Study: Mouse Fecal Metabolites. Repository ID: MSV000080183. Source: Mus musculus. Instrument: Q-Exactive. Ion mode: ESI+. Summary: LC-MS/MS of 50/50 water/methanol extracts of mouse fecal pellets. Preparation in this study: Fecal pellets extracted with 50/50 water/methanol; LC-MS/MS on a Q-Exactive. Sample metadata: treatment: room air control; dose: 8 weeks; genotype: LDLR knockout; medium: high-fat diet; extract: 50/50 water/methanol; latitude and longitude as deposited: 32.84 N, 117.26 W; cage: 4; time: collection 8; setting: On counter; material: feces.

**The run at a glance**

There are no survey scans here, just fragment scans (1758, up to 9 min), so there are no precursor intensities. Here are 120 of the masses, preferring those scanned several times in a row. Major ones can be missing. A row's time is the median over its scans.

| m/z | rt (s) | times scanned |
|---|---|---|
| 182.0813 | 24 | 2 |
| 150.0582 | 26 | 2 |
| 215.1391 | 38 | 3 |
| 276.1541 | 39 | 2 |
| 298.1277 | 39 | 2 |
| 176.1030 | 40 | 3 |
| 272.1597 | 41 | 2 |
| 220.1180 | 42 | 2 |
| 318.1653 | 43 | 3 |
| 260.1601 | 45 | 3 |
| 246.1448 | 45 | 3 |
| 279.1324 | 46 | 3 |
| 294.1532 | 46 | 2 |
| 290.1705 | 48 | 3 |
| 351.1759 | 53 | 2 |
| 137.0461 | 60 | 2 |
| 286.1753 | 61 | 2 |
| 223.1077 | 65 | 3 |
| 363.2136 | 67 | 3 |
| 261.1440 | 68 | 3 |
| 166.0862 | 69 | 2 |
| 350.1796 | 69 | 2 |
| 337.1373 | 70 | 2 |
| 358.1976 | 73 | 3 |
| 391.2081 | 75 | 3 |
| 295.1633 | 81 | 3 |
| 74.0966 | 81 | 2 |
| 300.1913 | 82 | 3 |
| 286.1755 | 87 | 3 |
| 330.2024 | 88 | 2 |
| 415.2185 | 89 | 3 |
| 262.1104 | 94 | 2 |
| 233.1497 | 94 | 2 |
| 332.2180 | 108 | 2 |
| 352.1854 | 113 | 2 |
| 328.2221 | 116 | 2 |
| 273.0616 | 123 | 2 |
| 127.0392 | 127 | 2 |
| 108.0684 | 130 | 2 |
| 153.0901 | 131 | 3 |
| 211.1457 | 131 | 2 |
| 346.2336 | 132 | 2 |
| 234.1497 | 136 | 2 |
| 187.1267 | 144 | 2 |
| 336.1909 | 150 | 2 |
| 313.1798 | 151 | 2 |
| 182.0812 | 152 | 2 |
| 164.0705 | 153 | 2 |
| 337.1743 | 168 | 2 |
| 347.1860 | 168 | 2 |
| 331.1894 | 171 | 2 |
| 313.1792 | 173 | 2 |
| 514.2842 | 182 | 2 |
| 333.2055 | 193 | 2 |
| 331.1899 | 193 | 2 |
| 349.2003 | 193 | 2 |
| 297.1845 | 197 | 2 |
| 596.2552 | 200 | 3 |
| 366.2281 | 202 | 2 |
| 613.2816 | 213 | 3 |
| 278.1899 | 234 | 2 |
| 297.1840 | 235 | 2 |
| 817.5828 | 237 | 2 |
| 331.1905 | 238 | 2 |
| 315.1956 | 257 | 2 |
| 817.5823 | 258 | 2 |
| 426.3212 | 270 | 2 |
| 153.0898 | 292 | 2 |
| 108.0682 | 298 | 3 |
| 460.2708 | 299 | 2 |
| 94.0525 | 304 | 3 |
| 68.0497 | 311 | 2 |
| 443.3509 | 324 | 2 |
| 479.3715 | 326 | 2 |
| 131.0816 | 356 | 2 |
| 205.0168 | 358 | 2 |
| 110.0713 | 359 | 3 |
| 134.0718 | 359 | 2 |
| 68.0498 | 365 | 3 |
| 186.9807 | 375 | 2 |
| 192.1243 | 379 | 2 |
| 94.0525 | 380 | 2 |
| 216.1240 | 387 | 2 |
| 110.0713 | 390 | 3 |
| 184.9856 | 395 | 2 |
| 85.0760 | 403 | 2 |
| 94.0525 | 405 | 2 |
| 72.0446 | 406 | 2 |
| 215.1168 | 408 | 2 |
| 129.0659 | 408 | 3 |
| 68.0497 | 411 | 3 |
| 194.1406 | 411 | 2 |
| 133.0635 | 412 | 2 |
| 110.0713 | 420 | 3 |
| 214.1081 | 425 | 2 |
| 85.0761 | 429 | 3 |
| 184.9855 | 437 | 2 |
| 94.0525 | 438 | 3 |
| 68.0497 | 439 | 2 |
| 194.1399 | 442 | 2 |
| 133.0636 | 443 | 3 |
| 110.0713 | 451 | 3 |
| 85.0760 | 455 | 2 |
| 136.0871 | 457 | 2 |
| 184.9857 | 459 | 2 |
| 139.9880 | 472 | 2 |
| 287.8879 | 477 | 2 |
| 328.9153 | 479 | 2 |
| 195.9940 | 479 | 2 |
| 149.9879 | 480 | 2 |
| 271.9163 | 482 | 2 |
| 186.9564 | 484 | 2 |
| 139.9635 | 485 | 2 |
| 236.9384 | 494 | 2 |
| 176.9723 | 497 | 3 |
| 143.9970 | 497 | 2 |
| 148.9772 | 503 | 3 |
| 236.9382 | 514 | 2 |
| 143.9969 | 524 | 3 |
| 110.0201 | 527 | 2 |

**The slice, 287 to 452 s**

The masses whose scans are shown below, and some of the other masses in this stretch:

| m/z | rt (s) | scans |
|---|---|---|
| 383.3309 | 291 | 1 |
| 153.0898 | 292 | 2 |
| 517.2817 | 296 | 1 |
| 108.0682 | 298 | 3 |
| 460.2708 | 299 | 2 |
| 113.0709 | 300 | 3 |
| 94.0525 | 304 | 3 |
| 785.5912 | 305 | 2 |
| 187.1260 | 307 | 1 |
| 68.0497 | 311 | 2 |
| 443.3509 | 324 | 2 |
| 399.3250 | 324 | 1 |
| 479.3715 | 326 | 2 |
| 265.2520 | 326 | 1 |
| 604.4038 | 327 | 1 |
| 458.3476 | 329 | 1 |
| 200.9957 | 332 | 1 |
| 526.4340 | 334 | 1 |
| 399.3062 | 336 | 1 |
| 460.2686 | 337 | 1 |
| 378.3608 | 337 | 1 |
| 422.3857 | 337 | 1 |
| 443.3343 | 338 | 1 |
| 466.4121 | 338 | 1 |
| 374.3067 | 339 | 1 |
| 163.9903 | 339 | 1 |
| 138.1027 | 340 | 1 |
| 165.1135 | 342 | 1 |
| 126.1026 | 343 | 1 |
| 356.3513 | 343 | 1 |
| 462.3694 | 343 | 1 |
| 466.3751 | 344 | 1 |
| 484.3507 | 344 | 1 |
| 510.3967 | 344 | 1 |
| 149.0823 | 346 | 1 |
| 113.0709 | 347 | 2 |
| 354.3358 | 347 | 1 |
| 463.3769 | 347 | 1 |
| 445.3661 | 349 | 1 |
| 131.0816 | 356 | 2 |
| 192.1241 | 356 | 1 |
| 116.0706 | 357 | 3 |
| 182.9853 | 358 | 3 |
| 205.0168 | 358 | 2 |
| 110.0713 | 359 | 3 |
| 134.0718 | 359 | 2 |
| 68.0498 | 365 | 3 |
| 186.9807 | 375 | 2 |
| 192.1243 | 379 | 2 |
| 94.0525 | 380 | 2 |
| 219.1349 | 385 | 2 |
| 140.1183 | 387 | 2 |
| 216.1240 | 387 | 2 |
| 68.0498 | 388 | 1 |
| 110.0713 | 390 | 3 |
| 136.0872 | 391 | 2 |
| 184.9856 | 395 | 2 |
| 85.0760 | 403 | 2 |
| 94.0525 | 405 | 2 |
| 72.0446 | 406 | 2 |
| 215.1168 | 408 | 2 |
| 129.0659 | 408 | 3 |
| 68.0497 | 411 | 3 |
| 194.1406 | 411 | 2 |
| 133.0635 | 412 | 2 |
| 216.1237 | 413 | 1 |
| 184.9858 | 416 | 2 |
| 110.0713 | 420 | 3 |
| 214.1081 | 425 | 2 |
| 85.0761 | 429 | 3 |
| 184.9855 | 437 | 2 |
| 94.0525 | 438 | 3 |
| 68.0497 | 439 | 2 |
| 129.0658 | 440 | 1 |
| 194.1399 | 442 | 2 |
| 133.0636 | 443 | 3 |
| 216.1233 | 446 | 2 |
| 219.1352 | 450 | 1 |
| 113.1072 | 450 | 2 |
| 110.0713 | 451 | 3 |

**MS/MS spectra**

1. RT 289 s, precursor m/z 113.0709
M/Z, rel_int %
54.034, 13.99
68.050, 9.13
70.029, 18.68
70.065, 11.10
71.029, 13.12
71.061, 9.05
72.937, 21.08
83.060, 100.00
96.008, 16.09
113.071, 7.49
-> C5H9N2O+; most likely C5H8N2O as [M+H]+. No structure assigned. Estimated probability 0.84.
Peak formulas, by exact mass: 113.071 C5H9N2O+ (precursor); 83.060 C4H7N2+ (loss of CH2O); 71.061 C3H7N2+ (loss of C2H2O); 70.065 C4H8N+ (loss of HNCO); 70.029 C3H4NO+ (loss of C2H5N); 68.050 C4H6N+ (loss of CH3NO); 54.034 C3H4N+ (loss of C2H5NO)

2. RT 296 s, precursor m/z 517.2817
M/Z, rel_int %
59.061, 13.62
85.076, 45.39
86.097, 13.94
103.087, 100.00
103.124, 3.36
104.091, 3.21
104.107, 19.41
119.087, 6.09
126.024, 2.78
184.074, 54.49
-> Small ions: 104.107 C5H14NO+, 103.087 C4H11N2O+, 86.097 C5H12N+, 85.076 C4H9N2+, 59.061 C2H7N2+.

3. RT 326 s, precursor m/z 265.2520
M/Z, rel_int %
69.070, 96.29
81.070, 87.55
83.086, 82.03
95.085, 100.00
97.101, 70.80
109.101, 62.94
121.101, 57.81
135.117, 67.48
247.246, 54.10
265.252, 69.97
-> C18H33O+; most likely C18H34O2 as [M+H-H2O]+. No structure assigned. Estimated probability 0.93. Likely class: Fatty Acyls.
Peak formulas, by exact mass: 265.252 C18H33O+ (precursor); 135.117 C10H15+ (loss of C8H18O); 121.101 C9H13+ (loss of C9H20O); 109.101 C8H13+ (loss of C10H20O); 97.101 C7H13+ (loss of C11H20O); 95.085 C7H11+ (loss of C11H22O); 83.086 C6H11+ (loss of C12H22O); 81.070 C6H9+ (loss of C12H24O); 69.070 C5H9+ (loss of C13H24O)

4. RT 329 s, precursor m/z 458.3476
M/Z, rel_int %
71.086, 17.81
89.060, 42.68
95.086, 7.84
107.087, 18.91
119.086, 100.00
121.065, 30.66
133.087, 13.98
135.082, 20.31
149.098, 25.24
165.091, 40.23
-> C25H48NO6+; most likely C25H44O6 as [M+NH4]+. No structure assigned. Estimated probability 0.90.
Ranked candidates for C25H44O6 [M+NH4]+: CCCCCCC(C)(C)c1ccc(OCCOCCOCCOCCOCCO)cc1 (0.18); CCCCCCCCCc1ccc(OCCOCCOCCOCCOCCO)cc1 (0.12); something else (0.70)
Peak formulas, by exact mass: 165.091 C10H13O2+; 121.065 C8H9O+; 119.086 C9H11+; 107.087 C8H11+; 95.086 C7H11+; 71.086 C5H11+

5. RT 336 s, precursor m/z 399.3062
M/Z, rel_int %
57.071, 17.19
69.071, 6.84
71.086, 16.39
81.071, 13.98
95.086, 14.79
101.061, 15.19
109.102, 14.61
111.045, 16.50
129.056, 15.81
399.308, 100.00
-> Ion formula probably C21H44NaO5+. Another ion of the same compound would help confirm this. Estimated probability 0.62.
Peak formulas, by exact mass: 399.308 C21H44NaO5+ (precursor); 101.061 C5H9O2+; 95.086 C7H11+; 81.071 C6H9+; 71.086 C5H11+; 69.071 C5H9+; 57.071 C4H9+

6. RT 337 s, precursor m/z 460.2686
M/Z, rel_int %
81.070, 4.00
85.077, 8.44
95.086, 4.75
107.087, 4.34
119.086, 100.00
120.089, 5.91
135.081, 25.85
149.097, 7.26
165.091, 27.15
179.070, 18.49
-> Small ions: 135.081 C9H11O+, 119.086 C9H11+, 85.077 C4H9N2+. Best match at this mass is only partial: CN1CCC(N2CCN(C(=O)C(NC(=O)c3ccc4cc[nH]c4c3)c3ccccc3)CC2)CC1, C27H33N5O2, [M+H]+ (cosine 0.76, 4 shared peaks).

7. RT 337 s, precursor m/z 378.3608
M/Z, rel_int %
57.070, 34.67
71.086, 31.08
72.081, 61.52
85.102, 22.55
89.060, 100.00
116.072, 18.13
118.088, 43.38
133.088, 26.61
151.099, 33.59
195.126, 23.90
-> Small ions: 89.060 C4H9O2+, 85.102 C6H13+, 72.081 C4H10N+, 71.086 C5H11+, 57.070 C4H9+.

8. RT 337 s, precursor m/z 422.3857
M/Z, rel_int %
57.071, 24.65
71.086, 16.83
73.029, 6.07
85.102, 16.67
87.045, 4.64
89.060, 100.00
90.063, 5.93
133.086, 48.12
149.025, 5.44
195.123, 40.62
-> C23H52NO5+; most likely C23H48O5 as [M+NH4]+. No structure assigned. Estimated probability 0.89. Likely class: Organooxygen compounds. A better scan would help confirm this.
Ranked candidates for C23H48O5 [M+NH4]+: 2-[2-[2-(2-pentadecoxyethoxy)ethoxy]ethoxy]ethanol, CCCCCCCCCCCCCCCOCCOCCOCCOCCO (0.43); something else (0.57)
Peak formulas, by exact mass: 195.123 C8H19O5+; 87.045 C4H7O2+; 85.102 C6H13+; 73.029 C3H5O2+; 71.086 C5H11+; 57.071 C4H9+

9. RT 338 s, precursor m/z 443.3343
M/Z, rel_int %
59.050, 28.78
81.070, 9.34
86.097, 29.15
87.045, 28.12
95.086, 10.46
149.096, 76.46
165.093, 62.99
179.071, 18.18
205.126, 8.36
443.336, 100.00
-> Small ions: 149.096 C10H13O+, 95.086 C7H11+, 87.045 C4H7O2+, 86.097 C5H12N+, 81.070 C6H9+, 59.050 C3H7O+.

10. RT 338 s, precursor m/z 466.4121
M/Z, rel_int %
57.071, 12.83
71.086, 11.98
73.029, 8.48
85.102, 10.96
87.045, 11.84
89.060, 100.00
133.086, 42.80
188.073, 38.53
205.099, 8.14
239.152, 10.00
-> C25H56NO6+; most likely C25H52O6 as [M+NH4]+. No structure assigned. Estimated probability 0.93. Likely class: Organooxygen compounds.
Ranked candidates for C25H52O6 [M+NH4]+: CCCCCCCCCCCCCCCOCCOCCOCCOCCOCCO (0.45); something else (0.55)
Peak formulas, by exact mass: 87.045 C4H7O2+; 85.102 C6H13+; 73.029 C3H5O2+; 71.086 C5H11+; 57.071 C4H9+

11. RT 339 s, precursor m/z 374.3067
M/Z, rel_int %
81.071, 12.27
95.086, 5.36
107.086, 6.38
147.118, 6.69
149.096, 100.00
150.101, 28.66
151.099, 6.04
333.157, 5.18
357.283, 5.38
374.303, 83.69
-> Tentative formulas, best first: C24H40NO2+ 0.61. Top candidate: [M+H]+ of C24H39NO2. Assuming C24H40NO2+: fragments: 149.096 C10H13O+, 107.086 C8H11+, 95.086 C7H11+, 81.071 C6H9+.

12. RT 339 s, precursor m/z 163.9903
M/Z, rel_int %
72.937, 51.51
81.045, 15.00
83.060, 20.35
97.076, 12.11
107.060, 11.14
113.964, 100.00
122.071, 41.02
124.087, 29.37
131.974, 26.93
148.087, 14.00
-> Probably not a sample metabolite as such: iron adduct ion, FeC5H6N3+. A better scan would help confirm this. Estimated probability 0.81.

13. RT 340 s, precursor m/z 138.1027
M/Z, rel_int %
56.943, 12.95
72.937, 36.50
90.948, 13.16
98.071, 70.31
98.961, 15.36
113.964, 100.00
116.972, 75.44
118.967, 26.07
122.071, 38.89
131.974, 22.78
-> Composition C7H12N3+; not identified further. Much of the strong signal is not assigned to this ion.

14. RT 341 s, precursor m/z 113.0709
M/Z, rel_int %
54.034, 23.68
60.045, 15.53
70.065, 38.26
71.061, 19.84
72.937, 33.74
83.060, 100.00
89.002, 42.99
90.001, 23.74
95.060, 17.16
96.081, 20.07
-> C5H9N2O+; most likely C5H8N2O as [M+H]+. No structure assigned. Estimated probability 0.76.
Peak formulas, by exact mass: 95.060 C5H7N2+ (loss of H2O); 83.060 C4H7N2+ (loss of CH2O); 71.061 C3H7N2+ (loss of C2H2O); 70.065 C4H8N+ (loss of HNCO); 60.045 C2H6NO+ (loss of C3H3N); 54.034 C3H4N+ (loss of C2H5NO)

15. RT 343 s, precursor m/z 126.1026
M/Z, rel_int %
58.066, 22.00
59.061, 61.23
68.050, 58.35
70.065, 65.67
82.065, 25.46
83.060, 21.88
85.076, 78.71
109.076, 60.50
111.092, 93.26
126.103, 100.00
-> Composition C6H12N3+; not identified further. Estimated probability 1.00.
Peak formulas, by exact mass: 126.103 C6H12N3+ (precursor); 109.076 C6H9N2+ (loss of NH3); 85.076 C4H9N2+ (loss of C2H3N); 83.060 C4H7N2+ (loss of C2H5N); 82.065 C5H8N+ (loss of CH4N2); 70.065 C4H8N+ (loss of C2H4N2); 68.050 C4H6N+ (loss of C2H6N2); 59.061 C2H7N2+ (loss of C4H5N); 58.066 C3H8N+ (loss of C3H4N2)

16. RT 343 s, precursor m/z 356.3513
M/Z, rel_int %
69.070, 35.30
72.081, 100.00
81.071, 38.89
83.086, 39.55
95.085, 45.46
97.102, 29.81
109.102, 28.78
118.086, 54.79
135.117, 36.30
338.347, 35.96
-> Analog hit: FA 22:1 | [M+H]+ | delta +17.0265 | +H3N. Ion formula C22H46NO2+. The link is tentative.
Peak formulas, by exact mass: 135.117 C10H15+; 97.102 C7H13+; 95.085 C7H11+; 83.086 C6H11+; 81.071 C6H9+; 72.081 C4H10N+; 69.070 C5H9+

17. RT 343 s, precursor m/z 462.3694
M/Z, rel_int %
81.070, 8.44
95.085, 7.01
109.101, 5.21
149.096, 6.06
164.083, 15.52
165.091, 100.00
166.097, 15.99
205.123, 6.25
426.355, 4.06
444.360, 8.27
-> Tentative formulas, best first: C27H48N3O3+ 0.76; C25H53NO4P+ 0.24. Top candidate: [M+H]+ of C27H47N3O3. Assuming C27H48N3O3+: assigned product ions: 444.360 C27H46N3O2+, 205.123 C13H17O2+, 165.091 C10H13O2+, 149.096 C10H13O+, 109.101 C8H13+, 95.085 C7H11+, 81.070 C6H9+.

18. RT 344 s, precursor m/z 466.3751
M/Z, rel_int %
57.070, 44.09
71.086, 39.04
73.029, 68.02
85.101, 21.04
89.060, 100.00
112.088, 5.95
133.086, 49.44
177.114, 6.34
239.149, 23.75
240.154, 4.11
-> C24H52NO7+; most likely C24H48O7 as [M+NH4]+. No structure assigned. Estimated probability 0.89. Likely class: Carboxylic acids and derivatives.
Ranked candidates for C24H48O7 [M+NH4]+: CCCCCCCCCCCCCC(=O)OCCOCCOCCOCCOCCO (0.07); CCCCCCCCCCCCCOCCOCCOCCOCCOCCOC=O (in silico) (0.07); CCCCCCCCCCCCOCCOCCOCCOCCOCCOC(C)=O (0.04); something else (0.82)
Peak formulas, by exact mass: 239.149 C10H23O6+; 85.101 C6H13+; 73.029 C3H5O2+; 71.086 C5H11+; 57.070 C4H9+

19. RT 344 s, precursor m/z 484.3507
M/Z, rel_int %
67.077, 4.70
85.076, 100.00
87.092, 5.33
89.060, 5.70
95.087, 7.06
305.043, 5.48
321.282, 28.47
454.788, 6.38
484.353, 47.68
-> Small ions: 89.060 C4H9O2+, 87.092 C4H11N2+, 85.076 C4H9N2+.

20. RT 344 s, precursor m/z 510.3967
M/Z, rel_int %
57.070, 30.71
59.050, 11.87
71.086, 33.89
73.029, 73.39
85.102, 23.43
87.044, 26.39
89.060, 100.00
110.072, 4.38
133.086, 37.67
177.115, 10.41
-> C26H56NO8+; most likely C26H52O8 as [M+NH4]+. No structure assigned. Estimated probability 0.88.
Peak formulas, by exact mass: 177.115 C11H15NO+•; 133.086 C6H13O3+; 89.060 C4H9O2+; 87.044 C4H7O2+; 85.102 C6H13+; 73.029 C3H5O2+; 71.086 C5H11+; 59.050 C3H7O+; 57.070 C4H9+

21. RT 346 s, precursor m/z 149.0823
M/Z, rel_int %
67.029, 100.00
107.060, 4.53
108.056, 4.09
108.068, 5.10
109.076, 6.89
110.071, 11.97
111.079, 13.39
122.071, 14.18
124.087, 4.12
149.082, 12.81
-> C7H9N4+; most likely C7H8N4 as [M+H]+. No structure assigned. Estimated probability 0.79.
Ranked candidates for C7H8N4 [M+H]+: (2,6-dimethylpyrimidin-4-yl)cyanamide, Cc1cc(NC#N)nc(C)n1 (0.40); (4,6-Dimethylpyrimidin-2-yl)cyanamide, Cc1cc(C)nc(NC#N)n1 (0.14); 5,7-dimethyl-[1,2,4]triazolo[1,5-a]pyrimidine, Cc1cc(C)n2ncnc2n1 (0.10); something else (0.36)
Peak formulas, by exact mass: 149.082 C7H9N4+ (precursor); 122.071 C6H8N3+ (loss of HCN); 110.071 C5H8N3+ (loss of C2HN); 109.076 C6H9N2+ (loss of CN2); 108.056 C5H6N3+ (loss of C2H3N); 107.060 C6H7N2+ (loss of CH2N2); 67.029 C3H3N2+ (loss of C4H6N2)

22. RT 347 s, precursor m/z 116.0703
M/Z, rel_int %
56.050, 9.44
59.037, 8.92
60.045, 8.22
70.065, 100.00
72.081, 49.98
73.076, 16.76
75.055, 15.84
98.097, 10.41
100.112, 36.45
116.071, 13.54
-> [M+H]+ of C5H9NO2, probably Proline, O=C(O)C1CCCN1. Estimated probability 0.71.
Ranked candidates for C5H9NO2 [M+H]+: Proline, O=C(O)C1CCCN1 (0.71); 2-(prop-1-enylamino)acetic acid, CC=CNCC(=O)O (0.05); something else (0.24)
Peak formulas, by exact mass: 116.071 C5H10NO2+ (precursor); 72.081 C4H10N+ (loss of CO2); 70.065 C4H8N+ pyrrolinium (proline/pyrrolidine immonium); 60.045 C2H6NO+ (loss of C3H4O); 56.050 C3H6N+ (loss of C2H4O2)

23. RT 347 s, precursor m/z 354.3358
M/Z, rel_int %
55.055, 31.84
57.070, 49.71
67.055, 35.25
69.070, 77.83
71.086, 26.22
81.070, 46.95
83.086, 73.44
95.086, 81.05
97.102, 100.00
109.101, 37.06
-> Composition C22H44NO2+; not identified further. Estimated probability 1.00.
Peak formulas, by exact mass: 109.101 C8H13+; 95.086 C7H11+; 83.086 C6H11+; 81.070 C6H9+; 71.086 C5H11+; 69.070 C5H9+; 67.055 C5H7+; 57.070 C4H9+; 55.055 C4H7+

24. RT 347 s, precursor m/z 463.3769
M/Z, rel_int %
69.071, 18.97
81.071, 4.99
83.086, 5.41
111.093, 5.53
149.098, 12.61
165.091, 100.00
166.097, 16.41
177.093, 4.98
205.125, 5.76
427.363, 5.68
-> [M+H]+ of C29H50O4; a weak lead is Cc1c(C)c2c(c(C)c1O)CCC(C)(CCCC(C)CCCC(C)(O)CCCC(C)(C)O)O2 or something close to it. Estimated probability 0.51. Likely class: Prenol lipids.
Ranked candidates for C29H50O4 [M+H]+: Cc1c(C)c2c(c(C)c1O)CCC(C)(CCCC(C)CCCC(C)(O)CCCC(C)(C)O)O2 (0.14); Cc1c(C)c2c(c(C)c1O)CCC(C)(CCCC(C)CC(O)CC(C)CCCC(C)(C)O)O2 (0.05); something else (0.81)
Peak formulas, by exact mass: 165.091 C10H13O2+; 83.086 C6H11+; 81.071 C6H9+; 69.071 C5H9+

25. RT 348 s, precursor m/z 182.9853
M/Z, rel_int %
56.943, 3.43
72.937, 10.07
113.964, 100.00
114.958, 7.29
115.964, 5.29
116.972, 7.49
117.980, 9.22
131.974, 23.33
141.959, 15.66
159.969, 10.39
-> Likely inorganic or metal-containing ion. Estimated probability 0.80.

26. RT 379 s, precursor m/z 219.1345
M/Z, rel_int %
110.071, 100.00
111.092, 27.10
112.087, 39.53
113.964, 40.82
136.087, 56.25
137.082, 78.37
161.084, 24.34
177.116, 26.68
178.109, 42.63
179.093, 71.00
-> Composition C10H15N6+; not identified further. Estimated probability 0.97.
Peak formulas, by exact mass: 178.109 C8H12N5+ (loss of C2H3N); 137.082 C6H9N4+ (loss of C4H6N2); 136.087 C7H10N3+ (loss of C3H5N3); 112.087 C5H10N3+ (loss of C5H5N3); 111.092 C6H11N2+ (loss of C4H4N4); 110.071 C5H8N3+ (loss of C5H7N3)

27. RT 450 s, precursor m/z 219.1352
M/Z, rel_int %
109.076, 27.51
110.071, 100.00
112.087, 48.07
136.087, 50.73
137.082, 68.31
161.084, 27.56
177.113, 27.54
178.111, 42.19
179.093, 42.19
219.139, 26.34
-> Composition C10H15N6+; not identified further. Estimated probability 0.97.
Peak formulas, by exact mass: 137.082 C6H9N4+ (loss of C4H6N2); 136.087 C7H10N3+ (loss of C3H5N3); 112.087 C5H10N3+ (loss of C5H5N3); 110.071 C5H8N3+ (loss of C5H7N3); 109.076 C6H9N2+ (loss of C4H6N4)

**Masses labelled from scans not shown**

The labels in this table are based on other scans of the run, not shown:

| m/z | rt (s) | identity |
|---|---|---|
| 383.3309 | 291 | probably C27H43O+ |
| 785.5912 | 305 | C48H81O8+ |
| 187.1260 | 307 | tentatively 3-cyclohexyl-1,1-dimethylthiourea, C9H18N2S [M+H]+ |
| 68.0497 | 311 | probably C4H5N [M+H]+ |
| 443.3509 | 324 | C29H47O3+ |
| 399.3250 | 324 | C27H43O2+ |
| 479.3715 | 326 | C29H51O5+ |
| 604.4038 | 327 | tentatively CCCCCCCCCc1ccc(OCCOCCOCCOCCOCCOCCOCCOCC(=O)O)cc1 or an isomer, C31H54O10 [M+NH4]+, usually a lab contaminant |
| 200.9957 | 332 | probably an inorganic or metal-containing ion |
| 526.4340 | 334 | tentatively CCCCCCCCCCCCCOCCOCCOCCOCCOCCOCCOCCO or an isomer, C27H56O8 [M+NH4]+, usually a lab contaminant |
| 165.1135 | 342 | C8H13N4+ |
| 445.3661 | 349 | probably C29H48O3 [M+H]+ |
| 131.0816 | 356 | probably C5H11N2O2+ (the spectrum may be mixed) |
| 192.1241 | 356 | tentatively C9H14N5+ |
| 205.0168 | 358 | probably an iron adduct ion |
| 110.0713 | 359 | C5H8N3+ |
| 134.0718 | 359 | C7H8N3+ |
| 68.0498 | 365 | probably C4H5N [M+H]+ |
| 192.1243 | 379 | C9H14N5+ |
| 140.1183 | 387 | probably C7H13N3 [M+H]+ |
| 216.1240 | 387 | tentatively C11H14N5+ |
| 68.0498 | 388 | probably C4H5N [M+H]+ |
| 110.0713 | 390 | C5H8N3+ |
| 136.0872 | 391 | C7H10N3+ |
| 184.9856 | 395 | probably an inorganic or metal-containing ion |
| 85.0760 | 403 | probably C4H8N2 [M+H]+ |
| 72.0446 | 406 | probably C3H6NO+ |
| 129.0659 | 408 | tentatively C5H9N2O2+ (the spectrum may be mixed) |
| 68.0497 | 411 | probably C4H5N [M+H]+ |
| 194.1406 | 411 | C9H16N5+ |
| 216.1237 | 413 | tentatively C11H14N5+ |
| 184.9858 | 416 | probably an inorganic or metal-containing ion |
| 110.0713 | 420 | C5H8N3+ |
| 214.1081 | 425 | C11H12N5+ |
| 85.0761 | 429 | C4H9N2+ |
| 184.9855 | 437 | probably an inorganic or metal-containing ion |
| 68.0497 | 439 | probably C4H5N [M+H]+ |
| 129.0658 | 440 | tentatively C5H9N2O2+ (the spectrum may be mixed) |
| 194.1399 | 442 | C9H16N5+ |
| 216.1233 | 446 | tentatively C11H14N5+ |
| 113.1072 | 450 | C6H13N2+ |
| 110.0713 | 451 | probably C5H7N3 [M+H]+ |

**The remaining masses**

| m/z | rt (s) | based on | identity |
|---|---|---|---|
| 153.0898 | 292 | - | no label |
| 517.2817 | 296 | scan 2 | no label |
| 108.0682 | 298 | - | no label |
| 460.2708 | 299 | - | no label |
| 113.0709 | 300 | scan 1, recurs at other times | probably C5H8N2O [M+H]+ (perhaps background, or a peak's tail) |
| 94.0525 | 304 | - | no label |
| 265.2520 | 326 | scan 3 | probably C18H34O2 [M+H-H2O]+ |
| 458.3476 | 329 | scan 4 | probably C25H44O6 [M+NH4]+ |
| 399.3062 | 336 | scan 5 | tentatively C21H44NaO5+ |
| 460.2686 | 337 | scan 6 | no label |
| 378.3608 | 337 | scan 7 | no label |
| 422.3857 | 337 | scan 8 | probably C23H48O5 [M+NH4]+ |
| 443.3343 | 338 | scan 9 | no label |
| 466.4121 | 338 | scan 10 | probably C25H52O6 [M+NH4]+ |
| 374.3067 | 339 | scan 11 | no label |
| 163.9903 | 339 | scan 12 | probably an iron adduct ion |
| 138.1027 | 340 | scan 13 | probably C7H12N3+ (the spectrum may be mixed) |
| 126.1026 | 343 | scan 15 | C6H12N3+ |
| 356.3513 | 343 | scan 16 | C22H46NO2+ |
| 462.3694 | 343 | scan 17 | no label |
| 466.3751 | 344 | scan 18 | probably C24H48O7 [M+NH4]+ |
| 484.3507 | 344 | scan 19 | no label |
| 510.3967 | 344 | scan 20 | probably C26H52O8 [M+NH4]+ |
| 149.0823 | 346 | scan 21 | probably C7H8N4 [M+H]+ |
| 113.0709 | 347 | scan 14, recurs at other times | probably C5H8N2O [M+H]+ (perhaps background, or a peak's tail) |
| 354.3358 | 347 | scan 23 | C22H44NO2+ |
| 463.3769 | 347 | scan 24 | tentatively Cc1c(C)c2c(c(C)c1O)CCC(C)(CCCC(C)CCCC(C)(O)CCCC(C)(C)O)O2 or an isomer, C29H50O4 [M+H]+ |
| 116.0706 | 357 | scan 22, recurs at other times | likely Proline, C5H9NO2 [M+H]+ (perhaps background, or a peak's tail) |
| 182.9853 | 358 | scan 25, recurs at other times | probably an inorganic or metal-containing ion (perhaps background, or a peak's tail) |
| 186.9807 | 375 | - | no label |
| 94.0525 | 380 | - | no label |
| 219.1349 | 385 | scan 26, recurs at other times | C10H15N6+ (perhaps background, or a peak's tail) |
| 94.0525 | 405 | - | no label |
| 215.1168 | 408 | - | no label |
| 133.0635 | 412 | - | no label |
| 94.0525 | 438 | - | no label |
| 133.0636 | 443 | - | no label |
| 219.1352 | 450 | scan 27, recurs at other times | C10H15N6+ (perhaps background, or a peak's tail) |